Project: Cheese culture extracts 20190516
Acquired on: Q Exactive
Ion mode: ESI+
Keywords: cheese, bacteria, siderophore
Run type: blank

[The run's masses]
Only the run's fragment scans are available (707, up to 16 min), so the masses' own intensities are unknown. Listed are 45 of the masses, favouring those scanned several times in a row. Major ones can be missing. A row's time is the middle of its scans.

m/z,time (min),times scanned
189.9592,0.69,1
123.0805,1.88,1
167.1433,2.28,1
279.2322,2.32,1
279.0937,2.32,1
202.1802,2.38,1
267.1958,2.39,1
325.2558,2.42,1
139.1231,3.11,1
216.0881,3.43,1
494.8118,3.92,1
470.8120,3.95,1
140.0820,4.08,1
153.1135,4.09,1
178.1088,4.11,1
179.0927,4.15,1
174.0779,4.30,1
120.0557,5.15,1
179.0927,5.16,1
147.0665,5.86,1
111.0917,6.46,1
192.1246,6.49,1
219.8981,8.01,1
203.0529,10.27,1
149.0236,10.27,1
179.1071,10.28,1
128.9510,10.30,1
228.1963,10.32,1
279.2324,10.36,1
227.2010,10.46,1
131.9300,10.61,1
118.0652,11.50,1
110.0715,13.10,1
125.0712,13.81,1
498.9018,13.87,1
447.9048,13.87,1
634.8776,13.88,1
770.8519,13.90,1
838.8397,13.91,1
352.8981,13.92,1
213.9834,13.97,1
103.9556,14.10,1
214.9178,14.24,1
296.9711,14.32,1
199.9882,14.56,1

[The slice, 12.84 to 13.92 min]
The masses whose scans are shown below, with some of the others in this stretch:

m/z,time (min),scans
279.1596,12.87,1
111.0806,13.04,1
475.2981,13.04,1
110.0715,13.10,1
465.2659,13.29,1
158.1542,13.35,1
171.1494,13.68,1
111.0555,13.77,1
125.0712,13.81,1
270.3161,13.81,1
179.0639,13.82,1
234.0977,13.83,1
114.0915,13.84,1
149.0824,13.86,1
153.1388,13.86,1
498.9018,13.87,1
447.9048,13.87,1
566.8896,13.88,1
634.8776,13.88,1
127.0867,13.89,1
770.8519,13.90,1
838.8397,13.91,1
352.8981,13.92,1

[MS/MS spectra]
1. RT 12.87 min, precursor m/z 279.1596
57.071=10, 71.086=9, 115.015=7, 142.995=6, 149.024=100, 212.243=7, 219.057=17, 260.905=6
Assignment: Likely Dibutyl phthalate, CCCCOC(=O)c1ccccc1C(=O)OCCCC or a close isomer (C16H22O4, [M+H]+). Class: Benzene and substituted derivatives.
Peak formulas, by exact mass: 149.024 C8H5O3+ | 71.086 C5H11+ | 57.071 C4H9+

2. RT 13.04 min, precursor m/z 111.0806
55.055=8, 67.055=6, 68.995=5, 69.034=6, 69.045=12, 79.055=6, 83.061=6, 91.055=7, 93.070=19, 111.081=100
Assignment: Likely formula C7H10O ([M+H]+, ion C7H11O+).
Ranked candidates for C7H10O [M+H]+: 3-cyclohexene-1-carboxaldehyde, O=CC1CC=CCC1 (17%) | not listed (83%)
Peak formulas, by exact mass: 111.081 C7H11O+ precursor | 93.070 C7H9+ (H2O lost) | 79.055 C6H7+ (CH4O lost) | 69.034 C4H5O+ (C3H6 lost) | 67.055 C5H7+ (C2H4O lost) | 55.055 C4H7+ (C3H4O lost)

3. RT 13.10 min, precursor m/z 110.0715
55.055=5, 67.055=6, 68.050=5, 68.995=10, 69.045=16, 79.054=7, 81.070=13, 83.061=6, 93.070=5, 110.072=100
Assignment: The ion is C5H8N3+.

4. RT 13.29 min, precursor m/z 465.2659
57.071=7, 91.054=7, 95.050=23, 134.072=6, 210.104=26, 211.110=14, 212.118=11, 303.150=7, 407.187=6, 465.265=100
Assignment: By mass alone: 95.050 C6H7O+, 91.054 C7H7+, 57.071 C4H9+. Often a marker: 91.054 (benzyl or tropylium); isomers are possible. Ranked ion formulas (unconfirmed): C30H33N4O+, score 0.47.

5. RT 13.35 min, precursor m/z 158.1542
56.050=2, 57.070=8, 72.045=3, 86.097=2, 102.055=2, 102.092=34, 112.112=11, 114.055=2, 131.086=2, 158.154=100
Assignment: Likely formula C9H19NO ([M+H]+, ion C9H20NO+).
Peak formulas, by exact mass: 158.154 C9H20NO+ precursor | 112.112 C7H14N+ (C2H6O lost) | 102.092 C5H12NO+ (C4H8 lost) | 86.097 C5H12N+ (C4H8O lost) | 72.045 C3H6NO+ (C6H14 lost) | 57.070 C4H9+ | 56.050 C3H6N+

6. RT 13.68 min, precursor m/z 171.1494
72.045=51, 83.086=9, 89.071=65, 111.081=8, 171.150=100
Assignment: Likely formula C9H18N2O ([M+H]+, ion C9H19N2O+).
Ranked candidates for C9H18N2O [M+H]+: 3-Cyclohexyl-1,1-dimethylurea, CN(C)C(=O)NC1CCCCC1 (14%) | not listed (86%)
Peak formulas, by exact mass: 171.150 C9H19N2O+ precursor | 111.081 C7H11O+ (C2H8N2 lost) | 89.071 C3H9N2O+ (C6H10 lost) | 83.086 C6H11+ (C3H8N2O lost) | 72.045 C3H6NO+ (C6H13N lost)

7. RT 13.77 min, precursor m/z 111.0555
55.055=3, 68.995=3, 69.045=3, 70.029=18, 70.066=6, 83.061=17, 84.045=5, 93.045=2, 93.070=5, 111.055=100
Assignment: The ion is C5H7N2O+.
Peak formulas, by exact mass: 111.055 C5H7N2O+ precursor | 93.045 C5H5N2+ (H2O lost) | 84.045 C4H6NO+ (HCN lost) | 83.061 C4H7N2+ (CO lost) | 70.029 C3H4NO+ (C2H3N lost) | 69.045 C3H5N2+ (C2H2O lost) | 55.055 C4H7+ (CN2O lost)

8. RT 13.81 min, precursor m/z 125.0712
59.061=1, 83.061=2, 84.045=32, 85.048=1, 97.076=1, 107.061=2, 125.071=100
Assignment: The ion is C6H9N2O+.
Peak formulas, by exact mass: 125.071 C6H9N2O+ precursor | 107.061 C6H7N2+ (H2O lost) | 84.045 C4H6NO+ (C2H3N lost) | 83.061 C4H7N2+ (C2H2O lost)

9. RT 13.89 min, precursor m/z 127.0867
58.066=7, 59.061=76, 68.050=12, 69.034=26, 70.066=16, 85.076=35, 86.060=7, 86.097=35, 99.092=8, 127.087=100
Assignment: Likely formula C6H10N2O ([M+H]+, ion C6H11N2O+).
Ranked candidates for C6H10N2O [M+H]+: 2,4-dimethyl-4,5-dihydro-1H-pyrimidin-6-one, CC1=NC(C)CC(=O)N1 (43%) | 2-methyl-1,4,5,6-tetrahydro-1,3-diazepin-7-one, CC1=NCCCC(=O)N1 (6%) | not listed (51%)
Peak formulas, by exact mass: 127.087 C6H11N2O+ precursor | 99.092 C5H11N2+ (CO lost) | 86.060 C4H8NO+ (C2H3N lost) | 85.076 C4H9N2+ (C2H2O lost) | 70.066 C4H8N+ (C2H3NO lost) | 69.034 C4H5O+ (C2H6N2 lost) | 68.050 C4H6N+ (C2H5NO lost) | 59.061 C2H7N2+ (C4H4O lost) | 58.066 C3H8N+ (C3H3NO lost)

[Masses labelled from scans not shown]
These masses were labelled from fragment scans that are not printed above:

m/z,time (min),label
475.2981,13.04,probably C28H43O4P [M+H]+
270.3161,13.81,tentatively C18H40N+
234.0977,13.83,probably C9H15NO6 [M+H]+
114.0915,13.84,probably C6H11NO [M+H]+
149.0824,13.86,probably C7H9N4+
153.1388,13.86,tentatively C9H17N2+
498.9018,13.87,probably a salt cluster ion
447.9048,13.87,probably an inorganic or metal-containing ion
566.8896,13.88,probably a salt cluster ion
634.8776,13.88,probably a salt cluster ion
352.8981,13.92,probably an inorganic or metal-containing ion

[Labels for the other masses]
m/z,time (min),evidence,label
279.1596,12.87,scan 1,"likely Dibutyl phthalate or an isomer, C16H22O4 [M+H]+, usually a lab contaminant"
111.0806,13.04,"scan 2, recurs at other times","probably C7H10O [M+H]+ (perhaps background, or a peak's tail)"
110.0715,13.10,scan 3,probably C5H8N3+
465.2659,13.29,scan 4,unlabelled
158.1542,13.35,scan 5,probably C9H19NO [M+H]+
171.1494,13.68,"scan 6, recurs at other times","probably C9H18N2O [M+H]+ (perhaps background, or a peak's tail)"
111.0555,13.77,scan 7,C5H7N2O+
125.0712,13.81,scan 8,C6H9N2O+
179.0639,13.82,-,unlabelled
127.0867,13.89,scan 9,probably C6H10N2O [M+H]+
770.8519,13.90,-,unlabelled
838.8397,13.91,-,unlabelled